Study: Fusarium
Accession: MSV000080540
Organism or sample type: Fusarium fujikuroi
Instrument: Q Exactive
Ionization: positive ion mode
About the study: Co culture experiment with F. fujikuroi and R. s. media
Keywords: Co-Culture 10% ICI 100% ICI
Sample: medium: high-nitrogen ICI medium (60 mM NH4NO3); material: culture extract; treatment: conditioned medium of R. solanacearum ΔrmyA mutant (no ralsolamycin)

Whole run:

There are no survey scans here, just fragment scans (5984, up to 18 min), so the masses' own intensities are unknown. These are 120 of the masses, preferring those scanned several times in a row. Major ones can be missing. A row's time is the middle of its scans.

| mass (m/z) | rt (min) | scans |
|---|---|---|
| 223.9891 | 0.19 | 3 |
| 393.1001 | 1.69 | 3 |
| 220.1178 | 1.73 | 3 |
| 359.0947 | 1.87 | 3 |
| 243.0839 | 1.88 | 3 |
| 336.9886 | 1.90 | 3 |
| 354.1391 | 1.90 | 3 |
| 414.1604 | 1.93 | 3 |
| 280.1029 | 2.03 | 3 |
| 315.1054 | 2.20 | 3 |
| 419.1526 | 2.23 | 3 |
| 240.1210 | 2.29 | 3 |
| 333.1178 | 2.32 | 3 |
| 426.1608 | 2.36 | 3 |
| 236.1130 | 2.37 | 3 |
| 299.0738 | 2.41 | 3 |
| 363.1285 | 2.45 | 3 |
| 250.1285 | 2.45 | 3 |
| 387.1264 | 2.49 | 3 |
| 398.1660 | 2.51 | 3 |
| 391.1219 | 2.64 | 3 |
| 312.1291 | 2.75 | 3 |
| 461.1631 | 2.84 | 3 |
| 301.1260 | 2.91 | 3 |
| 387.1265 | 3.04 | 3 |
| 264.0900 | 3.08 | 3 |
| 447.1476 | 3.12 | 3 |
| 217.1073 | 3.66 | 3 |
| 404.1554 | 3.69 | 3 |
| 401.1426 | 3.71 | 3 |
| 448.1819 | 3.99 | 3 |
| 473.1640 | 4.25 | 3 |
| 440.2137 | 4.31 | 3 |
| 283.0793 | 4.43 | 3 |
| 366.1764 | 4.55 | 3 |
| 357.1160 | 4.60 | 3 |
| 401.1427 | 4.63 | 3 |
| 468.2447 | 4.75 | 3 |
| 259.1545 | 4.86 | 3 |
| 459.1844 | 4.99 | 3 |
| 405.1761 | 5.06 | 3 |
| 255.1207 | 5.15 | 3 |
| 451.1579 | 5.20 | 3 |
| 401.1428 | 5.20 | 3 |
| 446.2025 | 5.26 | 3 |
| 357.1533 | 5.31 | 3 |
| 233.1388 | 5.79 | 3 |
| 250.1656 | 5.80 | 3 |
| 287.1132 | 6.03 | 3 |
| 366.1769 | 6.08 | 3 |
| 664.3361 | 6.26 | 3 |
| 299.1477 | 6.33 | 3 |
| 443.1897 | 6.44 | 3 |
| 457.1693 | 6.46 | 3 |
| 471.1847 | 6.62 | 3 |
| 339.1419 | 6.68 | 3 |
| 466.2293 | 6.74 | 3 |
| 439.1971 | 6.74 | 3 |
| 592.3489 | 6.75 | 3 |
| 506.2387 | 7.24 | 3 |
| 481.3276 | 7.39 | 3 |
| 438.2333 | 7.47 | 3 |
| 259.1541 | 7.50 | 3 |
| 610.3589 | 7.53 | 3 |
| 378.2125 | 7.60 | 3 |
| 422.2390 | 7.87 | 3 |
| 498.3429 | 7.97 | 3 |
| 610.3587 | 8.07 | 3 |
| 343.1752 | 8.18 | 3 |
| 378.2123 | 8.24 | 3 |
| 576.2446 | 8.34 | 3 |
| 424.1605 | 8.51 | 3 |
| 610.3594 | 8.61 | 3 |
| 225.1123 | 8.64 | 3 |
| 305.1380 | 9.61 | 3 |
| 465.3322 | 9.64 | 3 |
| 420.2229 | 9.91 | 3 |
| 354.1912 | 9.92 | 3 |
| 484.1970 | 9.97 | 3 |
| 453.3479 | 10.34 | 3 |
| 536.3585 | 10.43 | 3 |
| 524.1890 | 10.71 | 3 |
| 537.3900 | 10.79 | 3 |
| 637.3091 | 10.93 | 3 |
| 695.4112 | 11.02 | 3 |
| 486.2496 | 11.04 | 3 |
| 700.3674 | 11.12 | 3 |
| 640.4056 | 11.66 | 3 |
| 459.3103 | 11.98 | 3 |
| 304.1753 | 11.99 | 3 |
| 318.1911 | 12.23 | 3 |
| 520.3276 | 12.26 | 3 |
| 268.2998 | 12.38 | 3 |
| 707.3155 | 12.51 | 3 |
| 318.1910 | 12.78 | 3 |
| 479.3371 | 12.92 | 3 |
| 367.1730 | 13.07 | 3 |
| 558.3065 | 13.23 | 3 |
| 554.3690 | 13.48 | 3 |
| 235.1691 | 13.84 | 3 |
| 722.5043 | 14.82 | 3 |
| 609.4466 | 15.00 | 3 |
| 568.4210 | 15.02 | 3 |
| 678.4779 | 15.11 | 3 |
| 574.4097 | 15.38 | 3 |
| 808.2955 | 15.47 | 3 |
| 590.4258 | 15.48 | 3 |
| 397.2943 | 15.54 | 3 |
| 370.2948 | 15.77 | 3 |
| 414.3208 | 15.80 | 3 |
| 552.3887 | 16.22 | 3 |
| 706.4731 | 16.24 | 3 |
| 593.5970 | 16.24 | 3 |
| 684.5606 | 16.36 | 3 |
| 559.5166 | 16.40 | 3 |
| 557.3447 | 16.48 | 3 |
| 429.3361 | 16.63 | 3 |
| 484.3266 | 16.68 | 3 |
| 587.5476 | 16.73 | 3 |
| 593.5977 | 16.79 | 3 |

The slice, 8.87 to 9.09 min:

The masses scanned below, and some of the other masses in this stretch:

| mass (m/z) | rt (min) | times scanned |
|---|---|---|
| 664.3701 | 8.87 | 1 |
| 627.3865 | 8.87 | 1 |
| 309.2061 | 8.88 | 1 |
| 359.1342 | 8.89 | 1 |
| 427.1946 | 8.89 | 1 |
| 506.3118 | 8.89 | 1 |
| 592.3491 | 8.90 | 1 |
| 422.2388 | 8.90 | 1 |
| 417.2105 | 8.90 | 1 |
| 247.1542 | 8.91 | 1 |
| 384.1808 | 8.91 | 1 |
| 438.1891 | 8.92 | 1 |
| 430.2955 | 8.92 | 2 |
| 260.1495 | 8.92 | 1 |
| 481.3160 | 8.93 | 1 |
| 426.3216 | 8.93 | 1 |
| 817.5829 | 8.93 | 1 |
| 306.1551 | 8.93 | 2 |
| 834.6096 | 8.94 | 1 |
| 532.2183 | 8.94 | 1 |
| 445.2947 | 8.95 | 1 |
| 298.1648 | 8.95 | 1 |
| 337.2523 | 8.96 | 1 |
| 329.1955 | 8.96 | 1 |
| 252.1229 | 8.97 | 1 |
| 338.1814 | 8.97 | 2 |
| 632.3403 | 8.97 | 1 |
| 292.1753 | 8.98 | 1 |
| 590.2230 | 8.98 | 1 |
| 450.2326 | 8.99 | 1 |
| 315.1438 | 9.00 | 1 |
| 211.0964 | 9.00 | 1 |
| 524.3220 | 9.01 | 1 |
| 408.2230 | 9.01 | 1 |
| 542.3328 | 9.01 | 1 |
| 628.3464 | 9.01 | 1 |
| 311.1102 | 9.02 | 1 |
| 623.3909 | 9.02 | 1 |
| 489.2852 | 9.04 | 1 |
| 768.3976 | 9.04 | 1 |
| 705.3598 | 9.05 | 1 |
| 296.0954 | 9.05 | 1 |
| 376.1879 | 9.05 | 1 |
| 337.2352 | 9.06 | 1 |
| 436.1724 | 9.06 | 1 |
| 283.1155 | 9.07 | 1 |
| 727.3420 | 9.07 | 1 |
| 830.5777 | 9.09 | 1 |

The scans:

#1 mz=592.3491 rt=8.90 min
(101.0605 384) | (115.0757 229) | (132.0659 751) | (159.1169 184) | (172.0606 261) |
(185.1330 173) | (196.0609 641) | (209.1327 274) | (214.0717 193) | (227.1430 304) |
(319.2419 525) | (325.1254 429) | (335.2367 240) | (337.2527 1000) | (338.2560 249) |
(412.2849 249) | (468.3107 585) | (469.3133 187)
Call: Formula candidates: C32H50NO9+, score 0.76. Assuming C32H50NO9+: assigned ions: 468.3107 C29H42NO4+, 412.2849 C26H38NO3+, 337.2527 C24H33O+, 335.2367 C24H31O+, 325.1254 C23H17O2+, 319.2419 C24H31+, 227.1430 C16H19O+, 214.0717 C9H12NO5+, 209.1327 C16H17+, 196.0609 C9H10NO4+, 185.1330 C14H17+, 172.0606 C7H10NO4+, 159.1169 C12H15+, 132.0659 C5H10NO3+, 115.0757 C6H11O2+, 101.0605 C5H9O2+.

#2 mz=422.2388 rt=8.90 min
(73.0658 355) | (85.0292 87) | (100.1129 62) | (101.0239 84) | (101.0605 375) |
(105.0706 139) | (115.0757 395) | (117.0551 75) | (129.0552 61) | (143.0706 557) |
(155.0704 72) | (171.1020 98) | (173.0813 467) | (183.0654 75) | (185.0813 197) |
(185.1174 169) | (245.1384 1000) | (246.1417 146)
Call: Formula candidates: C19H36NO9+, score 0.60. Assuming C19H36NO9+: peaks explained: 245.1384 C12H21O5+, 185.1174 C10H17O3+, 185.0813 C9H13O4+, 183.0654 C9H11O4+, 173.0813 C8H13O4+, 171.1020 C9H15O3+, 155.0704 C8H11O3+, 129.0552 C6H9O3+, 117.0551 C5H9O3+, 115.0757 C6H11O2+, 105.0706 C8H9+, 101.0605 C5H9O2+, 101.0239 C4H5O3+, 85.0292 C4H5O2+, 73.0658 C4H9O+.

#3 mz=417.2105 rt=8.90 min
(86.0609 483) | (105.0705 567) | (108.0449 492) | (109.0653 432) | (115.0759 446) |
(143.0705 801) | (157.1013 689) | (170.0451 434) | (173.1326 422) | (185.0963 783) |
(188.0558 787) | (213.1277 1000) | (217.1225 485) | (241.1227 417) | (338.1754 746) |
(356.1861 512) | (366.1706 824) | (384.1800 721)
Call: By mass alone: 173.1326 C13H17+, 157.1013 C12H13+, 105.0705 C8H9+, 86.0609 C4H8NO+.

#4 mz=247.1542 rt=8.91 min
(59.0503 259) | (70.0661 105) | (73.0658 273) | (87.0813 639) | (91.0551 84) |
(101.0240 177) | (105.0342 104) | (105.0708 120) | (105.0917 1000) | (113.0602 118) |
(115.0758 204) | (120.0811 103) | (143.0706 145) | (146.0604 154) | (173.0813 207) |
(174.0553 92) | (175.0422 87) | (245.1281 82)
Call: By mass alone: 120.0811 C8H10N+, 105.0917 C5H13O2+, 105.0708 C8H9+, 101.0240 C4H5O3+, 91.0551 C7H7+, 87.0813 C5H11O+, 73.0658 C4H9O+, 70.0661 C4H8N+, 59.0503 C3H7O+.

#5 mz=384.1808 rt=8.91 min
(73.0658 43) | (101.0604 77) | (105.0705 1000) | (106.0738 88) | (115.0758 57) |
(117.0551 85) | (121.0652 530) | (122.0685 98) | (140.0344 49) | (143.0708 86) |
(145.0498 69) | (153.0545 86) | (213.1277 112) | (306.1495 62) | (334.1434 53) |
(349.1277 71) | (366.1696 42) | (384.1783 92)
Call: Tentative composition C22H26NO5+.
Peaks: 384.1783 = C22H26NO5+ (precursor); 366.1696 = C22H24NO4+; 334.1434 = C21H20NO3+; 306.1495 = C20H20NO2+; 213.1277 = C15H17O+; 153.0545 = C8H9O3+; 145.0498 = C6H9O4+; 140.0344 = C6H6NO3+; 121.0652 = C8H9O+; 117.0551 = C5H9O3+; 115.0758 = C6H11O2+; 105.0705 = C8H9+; 101.0604 = C5H9O2+; 73.0658 = C4H9O+

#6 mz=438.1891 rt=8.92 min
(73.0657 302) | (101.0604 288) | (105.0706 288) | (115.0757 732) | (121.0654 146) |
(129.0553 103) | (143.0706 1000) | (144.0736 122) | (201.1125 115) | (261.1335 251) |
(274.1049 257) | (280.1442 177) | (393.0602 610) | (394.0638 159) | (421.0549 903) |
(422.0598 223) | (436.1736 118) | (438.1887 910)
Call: Ion C23H29NNaO6+, likely [M+Na]+ of C23H29NO6; structure open.
Peaks: 438.1887 = C23H29NNaO6+ (precursor); 280.1442 = C17H21NaO2+•; 274.1049 = C13H17NNaO4+; 201.1125 = C10H17O4+; 129.0553 = C6H9O3+; 121.0654 = C8H9O+; 115.0757 = C6H11O2+; 105.0706 = C8H9+; 101.0604 = C5H9O2+; 73.0657 = C4H9O+

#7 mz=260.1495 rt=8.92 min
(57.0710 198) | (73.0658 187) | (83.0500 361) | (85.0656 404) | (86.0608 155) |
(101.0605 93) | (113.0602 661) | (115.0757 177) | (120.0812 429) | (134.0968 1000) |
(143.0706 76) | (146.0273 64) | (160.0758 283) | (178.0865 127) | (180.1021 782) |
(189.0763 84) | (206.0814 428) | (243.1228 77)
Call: Ion formula C12H22NO5+; adduct and structure open.
Peaks: 243.1228 = C12H19O5+; 189.0763 = C8H13O5+; 180.1021 = C10H14NO2+; 178.0865 = C10H12NO2+; 160.0758 = C10H10NO+; 115.0757 = C6H11O2+; 113.0602 = C6H9O2+; 101.0605 = C5H9O2+; 85.0656 = C5H9O+; 83.0500 = C5H7O+; 73.0658 = C4H9O+; 57.0710 = C4H9+

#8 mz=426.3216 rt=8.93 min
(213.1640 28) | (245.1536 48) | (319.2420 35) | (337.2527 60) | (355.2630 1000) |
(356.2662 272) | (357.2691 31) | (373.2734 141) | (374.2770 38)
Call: C24H40O5, seen as [M+NH4]+. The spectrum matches cholic acid, CC(CCC(=O)O)C1CCC2C3C(O)CC4CC(O)CCC4(C)C3CC(O)C12C (MSI level 2).
Peaks: 355.2630 = C24H35O2+; 337.2527 = C24H33O+; 213.1640 = C16H21+

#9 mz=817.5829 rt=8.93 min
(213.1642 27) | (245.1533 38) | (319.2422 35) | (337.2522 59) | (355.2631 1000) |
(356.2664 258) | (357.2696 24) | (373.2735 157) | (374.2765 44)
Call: Elutes with scan 8, and the two masses fit one molecule, C24H40O5, as [M+NH4]+ there and [2M+H]+ here. The ion is then C48H81O10+.
Peaks: 373.2735 = C24H37O3+; 355.2631 = C24H35O2+; 337.2522 = C24H33O+

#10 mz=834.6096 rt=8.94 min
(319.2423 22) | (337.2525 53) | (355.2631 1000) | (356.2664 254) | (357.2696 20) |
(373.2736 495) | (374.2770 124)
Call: Appears at about the same time as scan 8, and together they fit one molecule, C24H40O5, as [M+NH4]+ there and [2M+NH4]+ here. That would make the ion C48H84NO10+.
Peaks: 373.2736 = C24H37O3+; 355.2631 = C24H35O2+; 337.2525 = C24H33O+

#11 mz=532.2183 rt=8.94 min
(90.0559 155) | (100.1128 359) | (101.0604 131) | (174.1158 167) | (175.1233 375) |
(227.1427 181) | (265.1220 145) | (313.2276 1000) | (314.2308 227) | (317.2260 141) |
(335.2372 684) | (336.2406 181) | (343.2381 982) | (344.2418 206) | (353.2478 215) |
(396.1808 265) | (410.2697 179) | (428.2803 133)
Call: By mass alone: 101.0604 C5H9O2+, 100.1128 C6H14N+, 90.0559 C3H8NO2+.

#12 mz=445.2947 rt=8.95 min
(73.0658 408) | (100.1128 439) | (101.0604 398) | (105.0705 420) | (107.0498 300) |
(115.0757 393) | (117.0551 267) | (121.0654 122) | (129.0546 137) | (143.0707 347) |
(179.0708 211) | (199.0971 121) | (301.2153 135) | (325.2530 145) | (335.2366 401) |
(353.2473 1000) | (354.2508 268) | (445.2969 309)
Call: Tentative composition C27H41O5+. Likely class: Steroids and steroid derivatives. Possibly formed in the source.
Peaks: 445.2969 = C27H41O5+ (precursor); 353.2473 = C24H33O2+; 335.2366 = C24H31O+; 325.2530 = C23H33O+; 199.0971 = C10H15O4+; 179.0708 = C10H11O3+; 129.0546 = C6H9O3+; 121.0654 = C8H9O+; 117.0551 = C5H9O3+; 115.0757 = C6H11O2+; 107.0498 = C7H7O+; 105.0705 = C8H9+; 101.0604 = C5H9O2+; 73.0658 = C4H9O+

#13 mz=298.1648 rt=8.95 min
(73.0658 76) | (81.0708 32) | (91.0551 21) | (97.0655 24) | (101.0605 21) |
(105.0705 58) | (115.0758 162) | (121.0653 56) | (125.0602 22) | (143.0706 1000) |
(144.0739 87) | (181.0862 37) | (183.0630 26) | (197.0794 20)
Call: Ion C15H24NO5+, likely [M+NH4]+ of C15H20O5; structure open.
Peaks: 121.0653 = C8H9O+; 115.0758 = C6H11O2+; 105.0705 = C8H9+; 73.0658 = C4H9O+

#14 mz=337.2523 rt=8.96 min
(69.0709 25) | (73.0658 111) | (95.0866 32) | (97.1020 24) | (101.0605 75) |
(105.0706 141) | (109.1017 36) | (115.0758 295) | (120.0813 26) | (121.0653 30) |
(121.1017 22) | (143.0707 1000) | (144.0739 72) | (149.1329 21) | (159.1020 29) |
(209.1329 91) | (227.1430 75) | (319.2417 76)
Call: Tentative composition C24H33O+. Possibly formed in the source. Some main peaks are unassigned, so the spectrum may be mixed.

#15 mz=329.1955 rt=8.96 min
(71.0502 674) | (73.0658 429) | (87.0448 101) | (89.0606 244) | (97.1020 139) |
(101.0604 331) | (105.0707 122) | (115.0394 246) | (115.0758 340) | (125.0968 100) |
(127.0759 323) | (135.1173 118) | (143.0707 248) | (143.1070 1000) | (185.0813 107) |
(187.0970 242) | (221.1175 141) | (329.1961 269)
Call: Formula candidates: C17H29O6+, score 0.74. Assuming C17H29O6+: assigned ions: 187.0970 C9H15O4+, 185.0813 C9H13O4+, 143.1070 C8H15O2+, 135.1173 C10H15+, 127.0759 C7H11O2+, 125.0968 C8H13O+, 115.0758 C6H11O2+, 115.0394 C5H7O3+, 105.0707 C8H9+, 101.0604 C5H9O2+, 97.1020 C7H13+, 89.0606 C4H9O2+, 87.0448 C4H7O2+, 73.0658 C4H9O+, 71.0502 C4H7O+.

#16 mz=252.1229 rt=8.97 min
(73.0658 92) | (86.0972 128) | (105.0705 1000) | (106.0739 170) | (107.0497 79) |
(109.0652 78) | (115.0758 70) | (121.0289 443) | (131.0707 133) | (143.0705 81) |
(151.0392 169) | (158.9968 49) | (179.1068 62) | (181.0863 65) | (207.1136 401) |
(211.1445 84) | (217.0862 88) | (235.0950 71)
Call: Ion formula C13H18NO4+; adduct and structure open.
Peaks: 217.0862 = C13H13O3+; 181.0863 = C10H13O3+; 179.1068 = C11H15O2+; 151.0392 = C8H7O3+; 131.0707 = C6H11O3+; 121.0289 = C7H5O2+; 115.0758 = C6H11O2+; 109.0652 = C7H9O+; 107.0497 = C7H7O+; 105.0705 = C8H9+; 86.0972 = C5H12N+; 73.0658 = C4H9O+

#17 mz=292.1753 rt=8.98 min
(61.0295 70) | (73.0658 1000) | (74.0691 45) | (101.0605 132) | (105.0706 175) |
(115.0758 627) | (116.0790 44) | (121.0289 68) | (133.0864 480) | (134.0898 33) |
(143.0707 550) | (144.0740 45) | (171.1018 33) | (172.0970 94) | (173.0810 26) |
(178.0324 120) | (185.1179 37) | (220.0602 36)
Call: Ion C13H26NO6+, likely [M+NH4]+ of C13H22O6; structure open.
Peaks: 172.0970 = C8H14NO3+; 133.0864 = C6H13O3+; 121.0289 = C7H5O2+; 115.0758 = C6H11O2+; 105.0706 = C8H9+; 101.0605 = C5H9O2+; 73.0658 = C4H9O+; 61.0295 = C2H5O2+

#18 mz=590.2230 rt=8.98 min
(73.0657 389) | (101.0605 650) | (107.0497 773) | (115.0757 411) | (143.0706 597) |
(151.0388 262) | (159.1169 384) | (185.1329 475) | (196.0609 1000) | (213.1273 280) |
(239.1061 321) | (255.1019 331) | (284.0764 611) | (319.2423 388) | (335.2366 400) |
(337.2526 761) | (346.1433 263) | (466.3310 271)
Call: Tentative composition C29H36NO12+.
Peaks: 346.1433 = C22H20NO3+; 337.2526 = C24H33O+; 335.2366 = C24H31O+; 319.2423 = C24H31+; 284.0764 = C12H14NO7+; 255.1019 = C16H15O3+; 239.1061 = C16H15O2+; 213.1273 = C15H17O+; 196.0609 = C9H10NO4+; 185.1329 = C14H17+; 159.1169 = C12H15+; 151.0388 = C8H7O3+; 115.0757 = C6H11O2+; 107.0497 = C7H7O+; 101.0605 = C5H9O2+; 73.0657 = C4H9O+

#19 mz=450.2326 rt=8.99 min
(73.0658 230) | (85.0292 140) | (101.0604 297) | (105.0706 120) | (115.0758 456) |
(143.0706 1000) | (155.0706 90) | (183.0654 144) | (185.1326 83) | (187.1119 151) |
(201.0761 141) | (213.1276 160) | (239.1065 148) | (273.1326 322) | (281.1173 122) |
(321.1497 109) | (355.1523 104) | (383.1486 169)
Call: Tentative composition C20H36NO10+.
Peaks: 273.1326 = C13H21O6+; 239.1065 = C16H15O2+; 213.1276 = C15H17O+; 201.0761 = C9H13O5+; 187.1119 = C13H15O+; 185.1326 = C14H17+; 183.0654 = C9H11O4+; 155.0706 = C8H11O3+; 115.0758 = C6H11O2+; 105.0706 = C8H9+; 101.0604 = C5H9O2+; 85.0292 = C4H5O2+; 73.0658 = C4H9O+

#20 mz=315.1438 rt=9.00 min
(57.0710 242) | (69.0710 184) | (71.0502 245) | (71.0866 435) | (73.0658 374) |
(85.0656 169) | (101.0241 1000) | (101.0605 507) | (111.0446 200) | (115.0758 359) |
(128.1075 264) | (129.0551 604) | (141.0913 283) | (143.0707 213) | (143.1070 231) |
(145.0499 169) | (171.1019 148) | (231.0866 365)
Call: By mass alone: 101.0605 C5H9O2+, 101.0241 C4H5O3+, 85.0656 C5H9O+, 73.0658 C4H9O+, 71.0866 C5H11+, 71.0502 C4H7O+, 69.0710 C5H9+, 57.0710 C4H9+.

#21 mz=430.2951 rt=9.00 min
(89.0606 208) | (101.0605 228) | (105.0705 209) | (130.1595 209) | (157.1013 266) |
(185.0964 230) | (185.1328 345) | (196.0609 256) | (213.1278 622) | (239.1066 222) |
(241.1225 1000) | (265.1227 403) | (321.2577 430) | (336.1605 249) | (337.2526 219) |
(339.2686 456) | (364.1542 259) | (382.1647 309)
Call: Tentative composition C26H40NO4+.
Peaks: 339.2686 = C24H35O+; 337.2526 = C24H33O+; 321.2577 = C24H33+; 241.1225 = C16H17O2+; 213.1278 = C15H17O+; 196.0609 = C9H10NO4+; 185.1328 = C14H17+; 185.0964 = C13H13O+; 157.1013 = C12H13+; 130.1595 = C8H20N+; 105.0705 = C8H9+; 101.0605 = C5H9O2+

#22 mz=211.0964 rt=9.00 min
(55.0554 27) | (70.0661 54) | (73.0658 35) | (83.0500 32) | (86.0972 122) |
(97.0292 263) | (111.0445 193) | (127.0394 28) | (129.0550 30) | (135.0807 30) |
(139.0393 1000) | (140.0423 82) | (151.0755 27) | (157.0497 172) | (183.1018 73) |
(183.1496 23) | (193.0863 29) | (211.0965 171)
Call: Best formula C11H14O4 as [M+H]+; not identified further.
Peaks: 211.0965 = C11H15O4+ (precursor); 183.1018 = C10H15O3+; 157.0497 = C7H9O4+; 139.0393 = C7H7O3+; 111.0445 = C6H7O2+; 97.0292 = C5H5O2+

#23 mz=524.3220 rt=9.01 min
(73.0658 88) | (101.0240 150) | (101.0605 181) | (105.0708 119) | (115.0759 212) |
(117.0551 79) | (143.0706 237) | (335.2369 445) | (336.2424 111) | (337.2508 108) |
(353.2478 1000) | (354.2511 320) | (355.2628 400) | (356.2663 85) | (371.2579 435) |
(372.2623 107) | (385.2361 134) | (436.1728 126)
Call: Tentative composition C28H46NO8+.

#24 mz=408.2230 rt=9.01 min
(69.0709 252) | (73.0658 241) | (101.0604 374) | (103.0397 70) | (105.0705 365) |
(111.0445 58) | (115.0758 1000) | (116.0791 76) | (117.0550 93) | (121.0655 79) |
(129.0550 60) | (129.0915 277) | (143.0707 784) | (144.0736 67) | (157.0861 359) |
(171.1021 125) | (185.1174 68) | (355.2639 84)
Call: Ion C18H34NO9+, likely [M+NH4]+ of C18H30O9; structure open.
Peaks: 185.1174 = C10H17O3+; 171.1021 = C9H15O3+; 157.0861 = C8H13O3+; 129.0915 = C7H13O2+; 129.0550 = C6H9O3+; 121.0655 = C8H9O+; 117.0550 = C5H9O3+; 115.0758 = C6H11O2+; 111.0445 = C6H7O2+; 105.0705 = C8H9+; 103.0397 = C4H7O3+; 101.0604 = C5H9O2+; 73.0658 = C4H9O+; 69.0709 = C5H9+

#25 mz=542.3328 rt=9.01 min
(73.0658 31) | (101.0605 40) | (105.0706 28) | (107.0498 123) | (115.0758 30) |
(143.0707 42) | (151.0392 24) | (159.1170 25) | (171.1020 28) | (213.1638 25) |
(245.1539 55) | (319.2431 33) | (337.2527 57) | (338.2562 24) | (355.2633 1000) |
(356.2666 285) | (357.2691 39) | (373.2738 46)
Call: Tentative composition C28H48NO9+. Another ion of the same compound would help confirm this. Some main peaks are unassigned, so the spectrum may be mixed.

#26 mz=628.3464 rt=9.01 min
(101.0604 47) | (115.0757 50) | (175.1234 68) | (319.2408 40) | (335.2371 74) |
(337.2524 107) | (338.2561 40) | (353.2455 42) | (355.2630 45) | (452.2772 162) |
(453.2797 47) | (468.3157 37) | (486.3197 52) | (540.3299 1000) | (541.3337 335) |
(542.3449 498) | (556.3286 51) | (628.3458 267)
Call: Ion C33H51NNaO9+, likely [M+Na]+ of C33H51NO9; structure open. Another ion of the same compound would help confirm this.
Peaks: 628.3458 = C33H51NNaO9+ (precursor); 540.3299 = C30H47NNaO6+; 486.3197 = C27H45NNaO5+; 452.2772 = C26H39NNaO4+; 353.2455 = C22H34NaO2+; 115.0757 = C6H11O2+; 101.0604 = C5H9O2+

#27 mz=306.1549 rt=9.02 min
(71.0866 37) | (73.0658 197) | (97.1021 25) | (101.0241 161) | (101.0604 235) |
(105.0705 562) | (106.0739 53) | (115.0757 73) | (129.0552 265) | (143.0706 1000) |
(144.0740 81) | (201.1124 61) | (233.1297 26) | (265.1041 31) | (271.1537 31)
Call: Tentative composition C13H24NO7+.
Peaks: 201.1124 = C10H17O4+; 129.0552 = C6H9O3+; 115.0757 = C6H11O2+; 105.0705 = C8H9+; 101.0604 = C5H9O2+; 101.0241 = C4H5O3+; 73.0658 = C4H9O+

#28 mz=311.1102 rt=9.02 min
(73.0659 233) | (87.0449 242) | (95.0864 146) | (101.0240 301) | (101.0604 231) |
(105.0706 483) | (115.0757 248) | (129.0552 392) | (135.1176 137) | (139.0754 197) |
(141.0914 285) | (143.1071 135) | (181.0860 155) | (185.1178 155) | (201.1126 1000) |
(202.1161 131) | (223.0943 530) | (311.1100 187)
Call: Ion C13H20NaO7+, likely [M+Na]+ of C13H20O7; structure open. Another ion of the same compound would help confirm this.
Peaks: 311.1100 = C13H20NaO7+ (precursor); 223.0943 = C10H16NaO4+; 201.1126 = C10H17O4+; 185.1178 = C10H17O3+; 181.0860 = C10H13O3+; 143.1071 = C8H15O2+; 141.0914 = C8H13O2+; 139.0754 = C8H11O2+; 135.1176 = C10H15+; 129.0552 = C6H9O3+; 115.0757 = C6H11O2+; 105.0706 = C8H9+; 101.0604 = C5H9O2+; 101.0240 = C4H5O3+; 95.0864 = C7H11+; 87.0449 = C4H7O2+; 73.0659 = C4H9O+

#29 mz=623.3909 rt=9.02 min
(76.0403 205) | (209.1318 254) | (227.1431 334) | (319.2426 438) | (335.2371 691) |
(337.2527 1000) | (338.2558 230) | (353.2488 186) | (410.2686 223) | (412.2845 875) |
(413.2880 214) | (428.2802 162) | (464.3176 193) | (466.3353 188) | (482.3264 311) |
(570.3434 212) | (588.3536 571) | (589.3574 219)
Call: Comes out with scan 26, and the two masses fit one molecule, C33H51NO9, as [M+Na]+ there and [M+NH4]+ here. That would make the ion C33H55N2O9+.
Peaks: 588.3536 = C33H50NO8+; 570.3434 = C33H48NO7+; 482.3264 = C30H44NO4+; 466.3353 = C30H44NO3+; 464.3176 = C30H42NO3+; 428.2802 = C26H38NO4+; 412.2845 = C26H38NO3+; 410.2686 = C23H38O6+•; 353.2488 = C24H33O2+; 337.2527 = C24H33O+; 335.2371 = C24H31O+; 319.2426 = C24H31+; 227.1431 = C16H19O+; 76.0403 = C2H6NO2+

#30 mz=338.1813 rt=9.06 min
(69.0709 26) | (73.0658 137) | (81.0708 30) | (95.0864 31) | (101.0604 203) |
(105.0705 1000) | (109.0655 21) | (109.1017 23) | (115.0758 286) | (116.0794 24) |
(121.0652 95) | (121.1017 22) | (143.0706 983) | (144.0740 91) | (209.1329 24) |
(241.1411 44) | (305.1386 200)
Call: Tentative composition C14H28NO8+. Another ion of the same compound would help confirm this.
Peaks: 121.0652 = C8H9O+; 115.0758 = C6H11O2+; 105.0705 = C8H9+; 101.0604 = C5H9O2+; 73.0658 = C4H9O+

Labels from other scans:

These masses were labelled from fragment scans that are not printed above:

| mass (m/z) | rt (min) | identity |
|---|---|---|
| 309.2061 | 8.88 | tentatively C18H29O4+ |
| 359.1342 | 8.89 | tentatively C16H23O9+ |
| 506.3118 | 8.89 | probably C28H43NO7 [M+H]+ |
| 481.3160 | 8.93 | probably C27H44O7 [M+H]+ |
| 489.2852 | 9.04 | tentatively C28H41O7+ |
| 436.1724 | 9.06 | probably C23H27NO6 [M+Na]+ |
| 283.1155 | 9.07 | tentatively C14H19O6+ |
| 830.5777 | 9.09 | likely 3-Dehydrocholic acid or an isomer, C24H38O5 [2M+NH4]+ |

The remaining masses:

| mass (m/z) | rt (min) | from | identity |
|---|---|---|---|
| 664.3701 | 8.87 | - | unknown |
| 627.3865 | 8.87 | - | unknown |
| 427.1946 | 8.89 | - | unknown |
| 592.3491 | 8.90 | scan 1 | unknown |
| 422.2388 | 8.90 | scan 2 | unknown |
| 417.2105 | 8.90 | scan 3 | unknown |
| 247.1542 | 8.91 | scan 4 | unknown |
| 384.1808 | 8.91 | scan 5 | tentatively C22H26NO5+ |
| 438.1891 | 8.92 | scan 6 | probably C23H29NO6 [M+Na]+ |
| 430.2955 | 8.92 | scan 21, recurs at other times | tentatively C26H40NO4+ (perhaps background, or a peak's tail) |
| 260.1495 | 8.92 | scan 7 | C12H22NO5+ |
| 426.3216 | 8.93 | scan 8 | putatively cholic acid, C24H40O5 [M+NH4]+ |
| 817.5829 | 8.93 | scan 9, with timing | probably [2M+H]+ of the molecule that gives 426.3216 (putatively cholic acid) |
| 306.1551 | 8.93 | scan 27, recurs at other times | tentatively C13H24NO7+ (perhaps background, or a peak's tail) |
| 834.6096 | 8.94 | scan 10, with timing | probably [2M+NH4]+ of the molecule that gives 426.3216 (putatively cholic acid) |
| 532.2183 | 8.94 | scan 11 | unknown |
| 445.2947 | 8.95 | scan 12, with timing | probably [M+H-2H2O]+ of the molecule that gives 481.3160 (C27H44O7) |
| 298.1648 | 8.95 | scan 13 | probably C15H20O5 [M+NH4]+ |
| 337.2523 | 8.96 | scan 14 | tentatively C24H33O+ (the spectrum may be mixed) |
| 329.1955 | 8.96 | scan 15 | unknown |
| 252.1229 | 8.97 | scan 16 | C13H18NO4+ |
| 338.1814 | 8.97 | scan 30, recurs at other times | tentatively C14H28NO8+ (perhaps background, or a peak's tail) |
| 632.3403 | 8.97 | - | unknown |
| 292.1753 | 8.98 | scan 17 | probably C13H22O6 [M+NH4]+ |
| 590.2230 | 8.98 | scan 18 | tentatively C29H36NO12+ |
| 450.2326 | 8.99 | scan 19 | tentatively C20H36NO10+ |
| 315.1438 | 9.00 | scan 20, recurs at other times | unknown (perhaps background, or a peak's tail) |
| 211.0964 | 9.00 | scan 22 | probably C11H14O4 [M+H]+ |
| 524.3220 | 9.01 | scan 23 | tentatively C28H46NO8+ |
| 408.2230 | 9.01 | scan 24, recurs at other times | probably C18H30O9 [M+NH4]+ (perhaps background, or a peak's tail) |
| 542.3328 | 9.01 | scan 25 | tentatively C28H48NO9+ (the spectrum may be mixed) |
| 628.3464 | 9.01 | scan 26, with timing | probably [M+Na]+ of the molecule that gives 623.3909 (C33H51NO9) |
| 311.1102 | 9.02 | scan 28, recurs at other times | probably C13H20O7 [M+Na]+ (perhaps background, or a peak's tail) |
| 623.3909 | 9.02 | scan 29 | probably C33H51NO9 [M+NH4]+ |
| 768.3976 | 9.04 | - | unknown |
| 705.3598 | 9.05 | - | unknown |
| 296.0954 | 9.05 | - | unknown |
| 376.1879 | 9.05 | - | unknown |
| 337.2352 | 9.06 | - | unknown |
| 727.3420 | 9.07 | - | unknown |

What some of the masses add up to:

- At 8.93 min, 2 masses probably come from one molecule, C27H44O7: 481.3160 [M+H]+ and 445.2947 [M+H-2H2O]+.
- At 8.93 min, 3 masses probably come from one molecule, putatively cholic acid (C24H40O5): 426.3216 [M+NH4]+, 817.5829 [2M+H]+ and 834.6096 [2M+NH4]+.
- At 9.02 min, 2 masses probably come from one molecule, C33H51NO9: 623.3909 [M+NH4]+ and 628.3464 [M+Na]+.